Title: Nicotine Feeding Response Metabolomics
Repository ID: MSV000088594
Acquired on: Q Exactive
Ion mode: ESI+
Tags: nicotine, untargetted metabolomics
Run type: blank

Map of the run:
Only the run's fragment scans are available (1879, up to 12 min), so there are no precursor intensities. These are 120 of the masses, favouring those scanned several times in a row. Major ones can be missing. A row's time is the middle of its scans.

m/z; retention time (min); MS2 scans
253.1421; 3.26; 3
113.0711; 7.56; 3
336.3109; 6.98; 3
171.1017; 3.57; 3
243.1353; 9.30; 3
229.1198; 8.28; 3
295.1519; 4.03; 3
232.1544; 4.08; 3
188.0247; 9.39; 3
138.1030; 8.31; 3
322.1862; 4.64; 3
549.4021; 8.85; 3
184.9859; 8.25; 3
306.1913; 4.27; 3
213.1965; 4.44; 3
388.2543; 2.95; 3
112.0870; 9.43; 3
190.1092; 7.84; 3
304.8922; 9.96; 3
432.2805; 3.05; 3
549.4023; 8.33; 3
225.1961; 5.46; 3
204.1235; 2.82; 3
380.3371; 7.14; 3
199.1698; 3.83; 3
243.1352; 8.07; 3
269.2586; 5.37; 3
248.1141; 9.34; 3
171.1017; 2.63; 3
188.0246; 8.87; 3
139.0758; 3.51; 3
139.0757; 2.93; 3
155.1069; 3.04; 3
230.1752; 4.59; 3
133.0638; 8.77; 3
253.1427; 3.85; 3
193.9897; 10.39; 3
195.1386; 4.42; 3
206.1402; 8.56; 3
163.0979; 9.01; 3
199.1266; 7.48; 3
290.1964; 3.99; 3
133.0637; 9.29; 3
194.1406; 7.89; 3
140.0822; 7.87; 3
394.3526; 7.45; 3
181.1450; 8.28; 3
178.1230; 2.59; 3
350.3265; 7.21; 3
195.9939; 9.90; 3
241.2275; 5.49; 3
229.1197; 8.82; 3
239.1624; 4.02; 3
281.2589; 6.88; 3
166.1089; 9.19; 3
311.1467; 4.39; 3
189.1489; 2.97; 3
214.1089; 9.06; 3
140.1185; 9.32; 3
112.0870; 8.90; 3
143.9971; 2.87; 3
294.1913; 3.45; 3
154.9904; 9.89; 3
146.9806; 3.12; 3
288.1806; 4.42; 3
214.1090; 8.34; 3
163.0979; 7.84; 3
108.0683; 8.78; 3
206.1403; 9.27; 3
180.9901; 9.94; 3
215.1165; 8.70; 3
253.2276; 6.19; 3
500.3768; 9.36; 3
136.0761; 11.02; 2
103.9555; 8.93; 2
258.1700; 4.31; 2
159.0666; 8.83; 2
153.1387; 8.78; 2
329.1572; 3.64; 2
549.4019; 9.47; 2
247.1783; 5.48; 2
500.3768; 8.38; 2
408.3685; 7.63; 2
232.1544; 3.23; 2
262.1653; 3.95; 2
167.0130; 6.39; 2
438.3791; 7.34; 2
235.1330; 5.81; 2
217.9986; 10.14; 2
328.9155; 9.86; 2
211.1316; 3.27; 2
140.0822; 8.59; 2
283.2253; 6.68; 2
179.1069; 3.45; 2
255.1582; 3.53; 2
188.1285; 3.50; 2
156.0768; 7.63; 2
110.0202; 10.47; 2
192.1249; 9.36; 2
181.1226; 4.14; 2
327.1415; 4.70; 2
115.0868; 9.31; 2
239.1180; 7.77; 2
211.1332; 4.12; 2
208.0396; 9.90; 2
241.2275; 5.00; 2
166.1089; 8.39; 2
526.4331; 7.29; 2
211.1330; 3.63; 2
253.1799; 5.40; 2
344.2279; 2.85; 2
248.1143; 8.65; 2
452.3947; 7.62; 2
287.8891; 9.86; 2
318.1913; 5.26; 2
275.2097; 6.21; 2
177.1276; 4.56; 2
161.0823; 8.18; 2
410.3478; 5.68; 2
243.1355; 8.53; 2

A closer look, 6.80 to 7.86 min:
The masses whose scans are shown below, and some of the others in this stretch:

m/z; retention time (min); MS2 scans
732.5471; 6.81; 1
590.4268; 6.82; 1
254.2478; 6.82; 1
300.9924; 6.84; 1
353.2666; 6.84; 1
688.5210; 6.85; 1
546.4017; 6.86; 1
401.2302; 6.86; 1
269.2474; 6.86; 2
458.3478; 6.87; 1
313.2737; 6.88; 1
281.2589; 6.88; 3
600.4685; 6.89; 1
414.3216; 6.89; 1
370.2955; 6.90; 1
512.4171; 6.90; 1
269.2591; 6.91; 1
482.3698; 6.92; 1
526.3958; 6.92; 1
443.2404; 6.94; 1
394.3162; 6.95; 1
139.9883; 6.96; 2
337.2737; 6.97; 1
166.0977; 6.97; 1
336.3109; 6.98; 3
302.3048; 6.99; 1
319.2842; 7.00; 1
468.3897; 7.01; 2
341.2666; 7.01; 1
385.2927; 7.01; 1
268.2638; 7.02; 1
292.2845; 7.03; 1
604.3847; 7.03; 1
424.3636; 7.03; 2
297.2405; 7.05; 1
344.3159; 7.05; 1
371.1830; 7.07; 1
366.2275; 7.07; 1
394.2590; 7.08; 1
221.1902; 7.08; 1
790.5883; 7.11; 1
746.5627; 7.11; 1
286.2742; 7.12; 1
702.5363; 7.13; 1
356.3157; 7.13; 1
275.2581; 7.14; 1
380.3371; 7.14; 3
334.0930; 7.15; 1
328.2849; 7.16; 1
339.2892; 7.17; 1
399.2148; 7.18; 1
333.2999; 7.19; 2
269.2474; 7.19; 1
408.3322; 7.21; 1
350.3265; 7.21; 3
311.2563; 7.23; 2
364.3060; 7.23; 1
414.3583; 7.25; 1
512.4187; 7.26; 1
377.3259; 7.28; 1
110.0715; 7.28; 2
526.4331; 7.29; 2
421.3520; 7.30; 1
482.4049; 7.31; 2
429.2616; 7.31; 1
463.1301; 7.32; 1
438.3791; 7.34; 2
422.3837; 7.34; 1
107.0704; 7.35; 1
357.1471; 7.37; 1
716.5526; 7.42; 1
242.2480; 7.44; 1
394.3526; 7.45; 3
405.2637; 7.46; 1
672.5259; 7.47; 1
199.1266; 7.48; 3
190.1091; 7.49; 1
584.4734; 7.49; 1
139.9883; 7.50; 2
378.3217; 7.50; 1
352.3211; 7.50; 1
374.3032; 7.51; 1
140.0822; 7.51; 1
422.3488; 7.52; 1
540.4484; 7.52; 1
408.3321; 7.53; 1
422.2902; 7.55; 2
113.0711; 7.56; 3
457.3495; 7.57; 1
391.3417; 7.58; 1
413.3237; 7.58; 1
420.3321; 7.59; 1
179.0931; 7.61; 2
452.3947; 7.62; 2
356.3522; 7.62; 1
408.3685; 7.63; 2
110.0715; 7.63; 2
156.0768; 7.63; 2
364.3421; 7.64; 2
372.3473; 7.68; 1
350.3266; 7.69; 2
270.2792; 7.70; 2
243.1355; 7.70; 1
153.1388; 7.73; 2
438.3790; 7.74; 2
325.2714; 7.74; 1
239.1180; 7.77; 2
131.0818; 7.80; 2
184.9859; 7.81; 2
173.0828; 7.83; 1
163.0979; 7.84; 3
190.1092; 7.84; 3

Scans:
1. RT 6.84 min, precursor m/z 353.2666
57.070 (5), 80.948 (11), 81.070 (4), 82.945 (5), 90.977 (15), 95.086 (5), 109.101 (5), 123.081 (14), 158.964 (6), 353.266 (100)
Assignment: Small ions: 109.101 C8H13+, 95.086 C7H11+, 81.070 C6H9+, 57.070 C4H9+.

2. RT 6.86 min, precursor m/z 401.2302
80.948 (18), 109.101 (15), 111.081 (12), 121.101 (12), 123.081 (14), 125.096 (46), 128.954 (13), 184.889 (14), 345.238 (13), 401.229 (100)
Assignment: Tentative composition C22H34NaO5+.

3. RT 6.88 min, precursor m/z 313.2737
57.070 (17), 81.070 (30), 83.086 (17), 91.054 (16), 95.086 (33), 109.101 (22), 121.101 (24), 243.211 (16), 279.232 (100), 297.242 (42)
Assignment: Assigned ions: 279.232 C18H31O2+, 95.086 C7H11+. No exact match. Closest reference: FA 18:1;O2 ([M+H]+ 315.2530), shifted by -1.9793 (+CH2 -O). So [M+H]+ of C19H36O3. The scaffold is a hypothesis.

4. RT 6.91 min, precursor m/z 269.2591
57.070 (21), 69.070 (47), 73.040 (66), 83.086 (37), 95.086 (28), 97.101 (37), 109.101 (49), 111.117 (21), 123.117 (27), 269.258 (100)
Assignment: Assigned product ions: 109.101 C8H13+, 73.040 C2H5N2O+. Tentative composition C16H33N2O+.

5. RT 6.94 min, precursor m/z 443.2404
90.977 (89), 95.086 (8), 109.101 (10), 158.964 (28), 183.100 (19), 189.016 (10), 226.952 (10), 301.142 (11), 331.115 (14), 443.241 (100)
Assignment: Ion C24H36NaO6+, likely [M+Na]+ of C24H36O6; structure open.

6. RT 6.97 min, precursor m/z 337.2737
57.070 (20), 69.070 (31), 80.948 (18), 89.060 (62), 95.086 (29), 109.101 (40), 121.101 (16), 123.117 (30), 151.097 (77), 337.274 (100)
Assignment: Assigned product ions: 109.101 C8H13+, 69.070 C5H9+. The ion is C21H37O3+.

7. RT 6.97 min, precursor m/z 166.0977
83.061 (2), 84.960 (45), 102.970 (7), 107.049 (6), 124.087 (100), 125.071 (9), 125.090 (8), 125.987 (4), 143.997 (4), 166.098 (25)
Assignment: Ion C8H12N3O+, likely [M+H]+ of C8H11N3O; structure open.
Candidates for C8H11N3O [M+H]+, with the chance of each: N-(2,4-diaminophenyl)acetamide, CC(=O)Nc1ccc(N)cc1N, p=0.08 | CC(=O)Nc1cnc(C)nc1C (in silico), p=0.05 | N-(2,5-dimethylpyrimidin-4-yl)acetamide, CC(=O)Nc1nc(C)ncc1C (in silico), p=0.03 | other, p=0.84

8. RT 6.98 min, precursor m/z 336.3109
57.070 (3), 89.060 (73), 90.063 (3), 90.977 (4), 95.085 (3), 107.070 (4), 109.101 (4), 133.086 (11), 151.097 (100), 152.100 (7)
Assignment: Likely Triethylene Glycol Monododecyl Ether, CCCCCCCCCCCCOCCOCCOCCO or a close isomer (C18H38O4, [M+NH4]+). Class: Organooxygen compounds.

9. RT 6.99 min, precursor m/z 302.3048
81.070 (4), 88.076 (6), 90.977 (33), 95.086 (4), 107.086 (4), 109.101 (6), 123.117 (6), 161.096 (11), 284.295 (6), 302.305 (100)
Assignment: Tentative composition C18H40NO2+. This scan alone may not settle the call.

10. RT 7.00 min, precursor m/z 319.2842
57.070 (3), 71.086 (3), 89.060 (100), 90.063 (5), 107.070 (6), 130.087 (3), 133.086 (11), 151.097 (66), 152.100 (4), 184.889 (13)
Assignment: Appears at about the same time as scan 8, and together they fit one molecule, C18H38O4, as [M+NH4]+ there and [M+H]+ here. Neutral formula C18H38O4 ([M+H]+); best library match Triethylene Glycol Monododecyl Ether, SMILES CCCCCCCCCCCCOCCOCCOCCO. The spectrum does not place double bonds or branches.

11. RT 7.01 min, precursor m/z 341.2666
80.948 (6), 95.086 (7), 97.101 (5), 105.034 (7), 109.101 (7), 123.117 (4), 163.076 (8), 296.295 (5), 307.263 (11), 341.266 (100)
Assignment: Elutes with scan 8, and together they fit one molecule, C18H38O4, as [M+NH4]+ there and [M+Na]+ here. The ion is then C18H38NaO4+.

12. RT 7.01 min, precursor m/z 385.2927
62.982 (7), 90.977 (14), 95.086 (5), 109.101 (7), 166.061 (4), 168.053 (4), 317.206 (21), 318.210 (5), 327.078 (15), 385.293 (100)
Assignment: The ion is C20H42NaO5+. This ion alone may not settle the call.

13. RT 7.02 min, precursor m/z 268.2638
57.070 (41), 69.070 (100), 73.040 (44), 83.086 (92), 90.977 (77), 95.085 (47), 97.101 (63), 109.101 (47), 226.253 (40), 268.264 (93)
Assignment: Tentative composition C17H34NO+.

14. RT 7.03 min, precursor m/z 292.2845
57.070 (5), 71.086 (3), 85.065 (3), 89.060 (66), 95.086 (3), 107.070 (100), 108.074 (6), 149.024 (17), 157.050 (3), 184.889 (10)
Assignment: [M+NH4]+ of C16H34O3; a weak lead is 2-(2-dodecoxyethoxy)ethanol, CCCCCCCCCCCCOCCOCCO or something close to it.

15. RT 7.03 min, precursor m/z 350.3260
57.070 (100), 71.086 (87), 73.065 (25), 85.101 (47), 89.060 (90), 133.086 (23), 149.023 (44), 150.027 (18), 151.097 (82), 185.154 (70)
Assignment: [M+NH4]+ of C19H40O4; a weak lead is 2-[2-(2-tridecoxyethoxy)ethoxy]ethanol, CCCCCCCCCCCCCOCCOCCOCCO or something close to it. Class: Organooxygen compounds.

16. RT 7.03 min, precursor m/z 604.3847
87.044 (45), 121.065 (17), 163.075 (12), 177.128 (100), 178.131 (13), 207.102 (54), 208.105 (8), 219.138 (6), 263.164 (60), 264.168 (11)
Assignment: Likely Cc1cc(CCC(=O)OCCOCCOCCOC(=O)CCc2cc(C)c(O)c(C(C)(C)C)c2)cc(C(C)(C)C)c1O (C34H50O8, [M+NH4]+). Class: Benzene and substituted derivatives.
Candidates for C34H50O8 [M+NH4]+, with the chance of each: Cc1cc(CCC(=O)OCCOCCOCCOC(=O)CCc2cc(C)c(O)c(C(C)(C)C)c2)cc(C(C)(C)C)c1O, p=0.85 | other, p=0.15

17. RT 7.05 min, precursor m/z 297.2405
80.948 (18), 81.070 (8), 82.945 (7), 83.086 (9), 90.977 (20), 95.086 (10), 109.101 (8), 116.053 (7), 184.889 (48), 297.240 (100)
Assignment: Elutes with scan 14, and together they fit one molecule, C16H34O3, as [M+NH4]+ there and [M+Na]+ here. That would make the ion C16H34NaO3+.

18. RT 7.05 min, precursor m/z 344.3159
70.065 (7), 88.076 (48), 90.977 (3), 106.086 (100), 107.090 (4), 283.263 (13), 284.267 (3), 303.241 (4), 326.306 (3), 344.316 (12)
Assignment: Likely N,N-bis(2-hydroxyethyl)hexadecanamide, CCCCCCCCCCCCCCCC(=O)N(CCO)CCO or a close isomer (C20H41NO3, [M+H]+). Class: Fatty Acyls.

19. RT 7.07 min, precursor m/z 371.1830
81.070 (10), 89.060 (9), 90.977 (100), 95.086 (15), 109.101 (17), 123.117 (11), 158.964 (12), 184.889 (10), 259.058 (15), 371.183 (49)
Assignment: Tentative composition C20H28NaO5+. Much of the strong signal is not assigned to this ion.

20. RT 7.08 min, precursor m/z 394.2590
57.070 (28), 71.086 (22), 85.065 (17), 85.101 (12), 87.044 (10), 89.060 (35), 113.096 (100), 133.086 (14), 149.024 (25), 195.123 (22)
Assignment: Ion C22H36NO5+, likely [M+NH4]+ of C22H32O5; structure open.

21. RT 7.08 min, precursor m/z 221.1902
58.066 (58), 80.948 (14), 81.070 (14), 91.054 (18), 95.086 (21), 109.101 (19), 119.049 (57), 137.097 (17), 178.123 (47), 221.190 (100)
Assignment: Fragment formulas: 109.101 C8H13+, 95.086 C7H11+. Ion C15H25O+, likely [M+H]+ of C15H24O; structure open.

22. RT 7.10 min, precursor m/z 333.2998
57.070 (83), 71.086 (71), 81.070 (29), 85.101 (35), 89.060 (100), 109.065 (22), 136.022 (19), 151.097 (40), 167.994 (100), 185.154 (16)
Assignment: Comes out with scan 15, and together they fit one molecule, C19H40O4, as [M+NH4]+ there and [M+H]+ here. The ion is then C19H41O4+.
Candidates for C19H40O4 [M+H]+, with the chance of each: 2-[2-(2-tridecoxyethoxy)ethoxy]ethanol, CCCCCCCCCCCCCOCCOCCOCCO, p=0.26 | other, p=0.74

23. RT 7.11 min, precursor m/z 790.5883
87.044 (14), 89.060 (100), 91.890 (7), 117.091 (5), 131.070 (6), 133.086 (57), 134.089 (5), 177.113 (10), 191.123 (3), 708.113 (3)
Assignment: Tentative composition C39H84NO14+.
Candidates for C39H80O14 [M+NH4]+, with the chance of each: CCCCCCCCCCCCCOCCOCCOCCOCCOCCOCCOCCOCCOCCOCCOCCOCCOCCO, p=0.47 | other, p=0.53

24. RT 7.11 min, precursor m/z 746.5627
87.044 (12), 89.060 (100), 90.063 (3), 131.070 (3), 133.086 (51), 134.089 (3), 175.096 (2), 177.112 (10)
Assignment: Ion C37H80NO13+, likely [M+NH4]+ of C37H76O13; structure open. Class: Organooxygen compounds.
Candidates for C37H76O13 [M+NH4]+, with the chance of each: CCCCCCCCCCCCCOCCOCCOCCOCCOCCOCCOCCOCCOCCOCCOCCOCCO, p=0.46 | CC(C)CCCCCCCCCCOCCOCCOCCOCCOCCOCCOCCOCCOCCOCCOCCOCCO, p=0.04 | other, p=0.50

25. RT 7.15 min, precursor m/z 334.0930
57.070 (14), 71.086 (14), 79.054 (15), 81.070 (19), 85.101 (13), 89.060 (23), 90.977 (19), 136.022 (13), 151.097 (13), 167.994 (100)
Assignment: Tentative formulas, best first: C17H20NO2S2+, score 0.20. Small ions: 89.060 C4H9O2+, 81.070 C6H9+, 79.054 C6H7+, 71.086 C5H11+, 57.070 C4H9+.

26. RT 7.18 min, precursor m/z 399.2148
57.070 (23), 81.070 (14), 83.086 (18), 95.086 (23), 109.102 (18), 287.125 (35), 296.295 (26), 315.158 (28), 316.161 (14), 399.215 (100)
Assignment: Tentative composition C22H32NaO5+.

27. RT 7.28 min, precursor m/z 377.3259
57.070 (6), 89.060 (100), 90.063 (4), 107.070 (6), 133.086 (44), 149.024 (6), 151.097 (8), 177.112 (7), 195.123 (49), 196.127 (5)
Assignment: Assigned ions: 195.123 C8H19O5+, 151.097 C6H15O4+. [M+H]+ of C21H44O5; a weak lead is 2-[2-[2-(2-tridecoxyethoxy)ethoxy]ethoxy]ethanol, CCCCCCCCCCCCCOCCOCCOCCOCCO or something close to it. Class: Organooxygen compounds.

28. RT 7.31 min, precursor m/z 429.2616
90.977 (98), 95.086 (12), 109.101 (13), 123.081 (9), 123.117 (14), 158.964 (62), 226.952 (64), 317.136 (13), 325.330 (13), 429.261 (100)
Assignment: Ion C24H38NaO5+, likely [M+Na]+ of C24H38O5; structure open. Much of the strong signal is not assigned to this ion.

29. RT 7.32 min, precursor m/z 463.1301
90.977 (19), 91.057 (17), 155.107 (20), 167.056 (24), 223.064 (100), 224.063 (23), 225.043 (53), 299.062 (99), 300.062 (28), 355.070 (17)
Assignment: Small ions: 155.107 C9H15O2+.

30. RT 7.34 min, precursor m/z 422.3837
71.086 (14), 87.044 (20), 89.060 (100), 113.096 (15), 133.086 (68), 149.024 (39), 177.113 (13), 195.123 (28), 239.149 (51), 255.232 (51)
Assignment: Assigned product ions: 195.123 C8H19O5+, 113.096 C7H13O+, 87.044 C4H7O2+, 71.086 C5H11+. Tentative composition C23H52NO5+.

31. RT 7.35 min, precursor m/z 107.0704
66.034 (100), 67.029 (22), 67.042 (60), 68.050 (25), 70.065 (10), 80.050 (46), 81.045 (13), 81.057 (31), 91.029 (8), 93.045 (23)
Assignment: Small ions: 70.065 C4H8N+.

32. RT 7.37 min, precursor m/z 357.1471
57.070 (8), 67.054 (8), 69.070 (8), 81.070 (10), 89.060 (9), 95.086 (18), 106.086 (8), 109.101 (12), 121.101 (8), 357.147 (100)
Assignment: Small ions: 109.101 C8H13+, 95.086 C7H11+, 89.060 C4H9O2+, 81.070 C6H9+, 67.054 C5H7+.

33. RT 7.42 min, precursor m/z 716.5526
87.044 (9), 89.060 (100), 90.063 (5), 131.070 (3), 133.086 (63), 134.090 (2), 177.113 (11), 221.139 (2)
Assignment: Ion C36H78NO12+, likely [M+NH4]+ of C36H74O12; structure open. Class: Organooxygen compounds.
Candidates for C36H74O12 [M+NH4]+, with the chance of each: CCCCCCCCCCCCCCOCCOCCOCCOCCOCCOCCOCCOCCOCCOCCOCCO, p=0.46 | other, p=0.54

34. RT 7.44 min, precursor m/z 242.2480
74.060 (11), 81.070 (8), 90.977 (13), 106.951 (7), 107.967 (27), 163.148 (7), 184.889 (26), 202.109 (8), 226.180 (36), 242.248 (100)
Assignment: Small ions: 74.060 C3H8NO+.

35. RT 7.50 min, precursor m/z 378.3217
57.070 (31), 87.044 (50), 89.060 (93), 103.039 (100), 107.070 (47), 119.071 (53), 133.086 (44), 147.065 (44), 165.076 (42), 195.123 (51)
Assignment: Tentative formulas, best first: C20H44NO5+, score 0.84. Top candidate: [M+NH4]+ of C20H40O5. Under C20H44NO5+: fragment formulas: 195.123 C8H19O5+, 119.071 C5H11O3+, 103.039 C4H7O3+, 87.044 C4H7O2+.

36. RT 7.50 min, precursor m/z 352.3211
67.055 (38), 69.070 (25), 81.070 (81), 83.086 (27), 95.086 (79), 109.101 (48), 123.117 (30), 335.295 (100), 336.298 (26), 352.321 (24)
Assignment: A weak lead: FA 22:3, C22H38O2, [M+NH4]+.

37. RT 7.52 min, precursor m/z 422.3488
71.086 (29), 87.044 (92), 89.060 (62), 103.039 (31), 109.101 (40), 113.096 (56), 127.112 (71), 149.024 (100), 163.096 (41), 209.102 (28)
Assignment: Ion C22H48NO6+, likely [M+NH4]+ of C22H44O6; structure open. This scan alone may not settle the call.

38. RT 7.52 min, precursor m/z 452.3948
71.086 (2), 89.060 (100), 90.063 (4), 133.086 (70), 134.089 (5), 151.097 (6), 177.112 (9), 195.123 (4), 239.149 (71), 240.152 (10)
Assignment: Assigned product ions: 239.149 C10H23O6+, 151.097 C6H15O4+. Likely CCCCCCCCCCCCCCOCCOCCOCCOCCOCCO or a close isomer (C24H50O6, [M+NH4]+). Class: Organooxygen compounds.

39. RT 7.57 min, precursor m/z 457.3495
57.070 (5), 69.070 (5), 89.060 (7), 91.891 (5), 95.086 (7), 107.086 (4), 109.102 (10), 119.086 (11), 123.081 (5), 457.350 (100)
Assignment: Appears at about the same time as scan 38, and together they fit one molecule, C24H50O6, as [M+NH4]+ there and [M+Na]+ here. The ion is then C24H50NaO6+.

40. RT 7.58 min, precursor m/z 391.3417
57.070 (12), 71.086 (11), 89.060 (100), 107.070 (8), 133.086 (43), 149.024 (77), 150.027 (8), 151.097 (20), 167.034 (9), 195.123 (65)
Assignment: [M+H]+ of C22H46O5; a weak lead is 2-[2-[2-(2-tetradecoxyethoxy)ethoxy]ethoxy]ethanol, CCCCCCCCCCCCCCOCCOCCOCCOCCO or something close to it. Class: Organooxygen compounds.

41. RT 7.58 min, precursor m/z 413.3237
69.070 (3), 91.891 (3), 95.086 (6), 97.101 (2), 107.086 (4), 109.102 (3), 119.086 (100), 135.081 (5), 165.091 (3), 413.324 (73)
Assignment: Comes out with scan 40, and the two masses fit one molecule, C22H46O5, as [M+H]+ there and [M+Na]+ here. [M+Na]+ of C22H46O5; a weak lead is 2-[2-[2-(2-tetradecoxyethoxy)ethoxy]ethoxy]ethanol, CCCCCCCCCCCCCCOCCOCCOCCOCCO or something close to it. Class: Organooxygen compounds. This ion alone may not settle the call.

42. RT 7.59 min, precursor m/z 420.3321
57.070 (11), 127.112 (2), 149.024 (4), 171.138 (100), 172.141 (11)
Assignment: [M+NH4]+ of C22H42O6; best candidate, uncertain: Triethylene glycol bis(2-ethylhexanoate), CCCCC(CC)C(=O)OCCOCCOCCOC(=O)C(CC)CCCC.
Candidates for C22H42O6 [M+NH4]+, with the chance of each: Triethylene glycol bis(2-ethylhexanoate), CCCCC(CC)C(=O)OCCOCCOCCOC(=O)C(CC)CCCC, p=0.59 | other, p=0.41

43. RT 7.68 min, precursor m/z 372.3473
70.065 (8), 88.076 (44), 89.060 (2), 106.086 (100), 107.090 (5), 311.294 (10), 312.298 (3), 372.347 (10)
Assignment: Likely N,N-bis(2-hydroxyethyl)octadecanamide, CCCCCCCCCCCCCCCCCC(=O)N(CCO)CCO or a close isomer (C22H45NO3, [M+H]+). Class: Fatty Acyls.

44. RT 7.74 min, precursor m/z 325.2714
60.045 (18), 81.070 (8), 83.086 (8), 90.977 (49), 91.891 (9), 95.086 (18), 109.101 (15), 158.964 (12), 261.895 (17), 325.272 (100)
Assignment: The ion is C18H38NaO3+. This ion alone may not settle the call.

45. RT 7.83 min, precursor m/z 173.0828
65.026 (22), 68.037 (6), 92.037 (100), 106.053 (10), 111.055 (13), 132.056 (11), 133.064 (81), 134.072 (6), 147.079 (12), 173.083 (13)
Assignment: Tentative composition C9H9N4+. May be an in-source fragment.

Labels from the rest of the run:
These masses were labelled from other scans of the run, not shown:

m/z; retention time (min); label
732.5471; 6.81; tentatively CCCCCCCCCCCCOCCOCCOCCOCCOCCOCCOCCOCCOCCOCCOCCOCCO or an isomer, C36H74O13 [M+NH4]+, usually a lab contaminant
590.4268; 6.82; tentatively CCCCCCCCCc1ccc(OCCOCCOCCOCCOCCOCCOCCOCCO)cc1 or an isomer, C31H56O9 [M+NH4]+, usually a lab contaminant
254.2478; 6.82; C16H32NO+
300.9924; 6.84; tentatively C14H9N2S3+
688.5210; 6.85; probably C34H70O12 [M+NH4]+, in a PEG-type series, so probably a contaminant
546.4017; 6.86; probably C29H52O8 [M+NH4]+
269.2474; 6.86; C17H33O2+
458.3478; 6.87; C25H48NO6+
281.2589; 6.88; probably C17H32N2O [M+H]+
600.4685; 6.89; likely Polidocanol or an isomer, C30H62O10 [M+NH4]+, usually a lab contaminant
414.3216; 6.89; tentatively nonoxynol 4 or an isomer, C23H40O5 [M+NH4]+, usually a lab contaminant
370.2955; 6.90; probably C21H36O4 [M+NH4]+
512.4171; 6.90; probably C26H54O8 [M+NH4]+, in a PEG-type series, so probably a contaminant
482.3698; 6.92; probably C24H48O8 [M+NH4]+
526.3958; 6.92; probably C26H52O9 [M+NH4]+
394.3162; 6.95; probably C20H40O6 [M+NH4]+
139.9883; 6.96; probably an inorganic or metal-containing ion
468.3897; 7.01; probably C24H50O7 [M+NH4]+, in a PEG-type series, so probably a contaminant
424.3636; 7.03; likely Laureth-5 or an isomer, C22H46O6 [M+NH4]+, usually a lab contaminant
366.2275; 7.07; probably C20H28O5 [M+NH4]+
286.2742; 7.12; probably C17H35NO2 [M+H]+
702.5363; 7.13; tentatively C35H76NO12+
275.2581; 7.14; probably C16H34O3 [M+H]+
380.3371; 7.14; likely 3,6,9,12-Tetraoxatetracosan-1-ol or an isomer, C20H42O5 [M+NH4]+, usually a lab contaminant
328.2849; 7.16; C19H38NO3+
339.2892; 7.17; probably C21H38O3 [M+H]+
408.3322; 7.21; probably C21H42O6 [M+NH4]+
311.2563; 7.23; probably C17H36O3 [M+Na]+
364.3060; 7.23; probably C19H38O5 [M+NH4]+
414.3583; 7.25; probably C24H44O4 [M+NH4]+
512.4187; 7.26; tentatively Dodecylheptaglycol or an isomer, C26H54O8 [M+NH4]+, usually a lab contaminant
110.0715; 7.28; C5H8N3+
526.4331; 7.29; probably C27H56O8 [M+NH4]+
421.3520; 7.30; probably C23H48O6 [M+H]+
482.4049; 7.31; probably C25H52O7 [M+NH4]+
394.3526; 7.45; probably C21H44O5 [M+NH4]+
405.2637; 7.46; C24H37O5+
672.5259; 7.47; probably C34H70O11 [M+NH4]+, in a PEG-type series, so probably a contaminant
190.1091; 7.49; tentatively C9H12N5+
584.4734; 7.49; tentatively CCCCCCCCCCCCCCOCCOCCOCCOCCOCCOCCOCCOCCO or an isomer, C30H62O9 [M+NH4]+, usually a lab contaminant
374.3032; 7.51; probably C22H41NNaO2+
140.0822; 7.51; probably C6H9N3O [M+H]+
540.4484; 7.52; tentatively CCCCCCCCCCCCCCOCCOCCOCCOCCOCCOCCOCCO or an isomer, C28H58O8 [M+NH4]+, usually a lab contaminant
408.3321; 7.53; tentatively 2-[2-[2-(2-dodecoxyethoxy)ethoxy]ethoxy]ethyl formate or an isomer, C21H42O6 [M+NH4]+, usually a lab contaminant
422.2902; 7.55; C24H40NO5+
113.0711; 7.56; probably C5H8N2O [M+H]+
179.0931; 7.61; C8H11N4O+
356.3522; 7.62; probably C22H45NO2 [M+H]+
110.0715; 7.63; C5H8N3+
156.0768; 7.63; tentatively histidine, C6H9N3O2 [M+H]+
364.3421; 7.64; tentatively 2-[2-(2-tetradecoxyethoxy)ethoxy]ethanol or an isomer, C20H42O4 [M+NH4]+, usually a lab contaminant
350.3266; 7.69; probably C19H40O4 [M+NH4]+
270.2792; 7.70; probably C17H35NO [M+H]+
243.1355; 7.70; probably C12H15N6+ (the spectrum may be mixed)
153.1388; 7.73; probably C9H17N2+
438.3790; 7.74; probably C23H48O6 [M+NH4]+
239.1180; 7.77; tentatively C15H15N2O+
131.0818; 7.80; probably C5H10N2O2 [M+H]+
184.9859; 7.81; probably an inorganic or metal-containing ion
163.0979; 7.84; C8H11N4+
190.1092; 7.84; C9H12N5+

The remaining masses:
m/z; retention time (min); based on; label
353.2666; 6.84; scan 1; unlabelled
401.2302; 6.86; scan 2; tentatively C22H34NaO5+
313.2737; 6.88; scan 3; probably C19H36O3 [M+H]+
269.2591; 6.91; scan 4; tentatively C16H33N2O+
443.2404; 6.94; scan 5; probably C24H36O6 [M+Na]+
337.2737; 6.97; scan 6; C21H37O3+
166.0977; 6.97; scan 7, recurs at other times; probably C8H11N3O [M+H]+ (perhaps background, or a peak's tail)
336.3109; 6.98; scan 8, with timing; probably [M+NH4]+ of the molecule that gives 319.2842 (putatively Triethylene Glycol Monododecyl Ether or an isomer), usually a lab contaminant
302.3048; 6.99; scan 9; tentatively C18H40NO2+
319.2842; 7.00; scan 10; putatively Triethylene Glycol Monododecyl Ether or an isomer, C18H38O4 [M+H]+, usually a lab contaminant
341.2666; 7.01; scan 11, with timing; probably [M+Na]+ of the molecule that gives 319.2842 (putatively Triethylene Glycol Monododecyl Ether or an isomer), usually a lab contaminant
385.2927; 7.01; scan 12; probably C20H42NaO5+
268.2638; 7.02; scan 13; tentatively C17H34NO+
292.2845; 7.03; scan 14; tentatively 2-(2-dodecoxyethoxy)ethanol or an isomer, C16H34O3 [M+NH4]+, usually a lab contaminant
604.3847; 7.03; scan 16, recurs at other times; likely Cc1cc(CCC(=O)OCCOCCOCCOC(=O)CCc2cc(C)c(O)c(C(C)(C)C)c2)cc(C(C)(C)C)c1O, C34H50O8 [M+NH4]+, usually a lab contaminant (perhaps background, or a peak's tail)
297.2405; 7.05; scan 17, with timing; probably [M+Na]+ of the molecule that gives 292.2845 (tentatively 2-(2-dodecoxyethoxy)ethanol or an isomer), usually a lab contaminant
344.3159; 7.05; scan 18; likely N,N-bis(2-hydroxyethyl)hexadecanamide or an isomer, C20H41NO3 [M+H]+, usually a lab contaminant
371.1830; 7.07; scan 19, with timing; probably [M+Na]+ of the molecule that gives 366.2275 (C20H28O5)
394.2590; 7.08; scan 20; probably C22H32O5 [M+NH4]+
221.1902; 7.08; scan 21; probably C15H24O [M+H]+
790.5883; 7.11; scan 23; tentatively C39H84NO14+
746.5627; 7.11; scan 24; probably C37H76O13 [M+NH4]+
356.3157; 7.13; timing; probably [M+NH4]+ of the molecule that gives 339.2892 (C21H38O3)
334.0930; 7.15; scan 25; unlabelled
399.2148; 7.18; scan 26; tentatively C22H32NaO5+
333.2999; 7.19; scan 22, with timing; probably [M+H]+ of the molecule that gives 350.3265 (tentatively 2-[2-(2-tridecoxyethoxy)ethoxy]ethanol or an isomer), usually a lab contaminant
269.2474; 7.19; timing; probably [M+H-NH3]+ of the molecule that gives 286.2742 (C17H35NO2)
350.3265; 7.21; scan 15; tentatively 2-[2-(2-tridecoxyethoxy)ethoxy]ethanol or an isomer, C19H40O4 [M+NH4]+, usually a lab contaminant
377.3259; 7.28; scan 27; tentatively 2-[2-[2-(2-tridecoxyethoxy)ethoxy]ethoxy]ethanol or an isomer, C21H44O5 [M+H]+, usually a lab contaminant
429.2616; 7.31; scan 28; probably C24H38O5 [M+Na]+ (the spectrum may be mixed)
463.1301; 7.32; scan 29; unlabelled
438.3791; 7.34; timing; probably [M+NH4]+ of the molecule that gives 421.3520 (C23H48O6)
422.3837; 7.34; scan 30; tentatively C23H52NO5+
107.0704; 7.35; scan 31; unlabelled
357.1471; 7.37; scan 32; unlabelled
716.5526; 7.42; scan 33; probably C36H74O12 [M+NH4]+, in a PEG-type series, so probably a contaminant
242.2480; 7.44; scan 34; unlabelled
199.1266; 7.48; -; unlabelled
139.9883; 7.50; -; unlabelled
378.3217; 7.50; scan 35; unlabelled
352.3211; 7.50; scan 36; tentatively FA 22:3, C22H38O2 [M+NH4]+
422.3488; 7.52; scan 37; probably C22H44O6 [M+NH4]+
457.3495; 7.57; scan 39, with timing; probably [M+Na]+ of the molecule that gives 452.3947 (likely CCCCCCCCCCCCCCOCCOCCOCCOCCOCCO or an isomer), usually a lab contaminant
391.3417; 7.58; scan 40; tentatively 2-[2-[2-(2-tetradecoxyethoxy)ethoxy]ethoxy]ethanol or an isomer, C22H46O5 [M+H]+, usually a lab contaminant
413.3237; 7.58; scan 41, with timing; probably [M+Na]+ of the molecule that gives 391.3417 (C22H46O5), usually a lab contaminant
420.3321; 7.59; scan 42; tentatively Triethylene glycol bis(2-ethylhexanoate), C22H42O6 [M+NH4]+, usually a lab contaminant
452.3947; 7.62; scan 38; likely CCCCCCCCCCCCCCOCCOCCOCCOCCOCCO or an isomer, C24H50O6 [M+NH4]+, usually a lab contaminant
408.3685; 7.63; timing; probably [M+NH4]+ of the molecule that gives 391.3417 (C22H46O5), usually a lab contaminant
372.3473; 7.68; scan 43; likely N,N-bis(2-hydroxyethyl)octadecanamide or an isomer, C22H45NO3 [M+H]+, usually a lab contaminant
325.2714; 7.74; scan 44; probably C18H38NaO3+
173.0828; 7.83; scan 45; tentatively C9H9N4+

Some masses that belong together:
- At 7.00 min, 3 masses probably come from one molecule, putatively Triethylene Glycol Monododecyl Ether or an isomer (C18H38O4), usually a lab contaminant: 319.2842 [M+H]+, 341.2666 [M+Na]+ and 336.3109 [M+NH4]+.
- At 7.03 min, 2 masses probably come from one molecule, tentatively 2-(2-dodecoxyethoxy)ethanol or an isomer (C16H34O3), usually a lab contaminant: 292.2845 [M+NH4]+ and 297.2405 [M+Na]+.
- At 7.07 min, 2 masses probably come from one molecule, C20H28O5: 366.2275 [M+NH4]+ and 371.1830 [M+Na]+.
- At 7.12 min, 2 masses probably come from one molecule, C17H35NO2: 286.2742 [M+H]+ and 269.2474 [M+H-NH3]+.
- At 7.17 min, 2 masses probably come from one molecule, C21H38O3: 339.2892 [M+H]+ and 356.3157 [M+NH4]+.
- At 7.21 min, 2 masses probably come from one molecule, tentatively 2-[2-(2-tridecoxyethoxy)ethoxy]ethanol or an isomer (C19H40O4), usually a lab contaminant: 350.3265 [M+NH4]+ and 333.2999 [M+H]+.
- At 7.30 min, 2 masses probably come from one molecule, C23H48O6: 421.3520 [M+H]+ and 438.3791 [M+NH4]+.
- At 7.58 min, 3 masses probably come from one molecule, tentatively 2-[2-[2-(2-tetradecoxyethoxy)ethoxy]ethoxy]ethanol or an isomer (C22H46O5), usually a lab contaminant: 391.3417 [M+H]+, 413.3237 [M+Na]+ and 408.3685 [M+NH4]+.
- At 7.62 min, 2 masses probably come from one molecule, likely CCCCCCCCCCCCCCOCCOCCOCCOCCOCCO or an isomer (C24H50O6), usually a lab contaminant: 452.3947 [M+NH4]+ and 457.3495 [M+Na]+.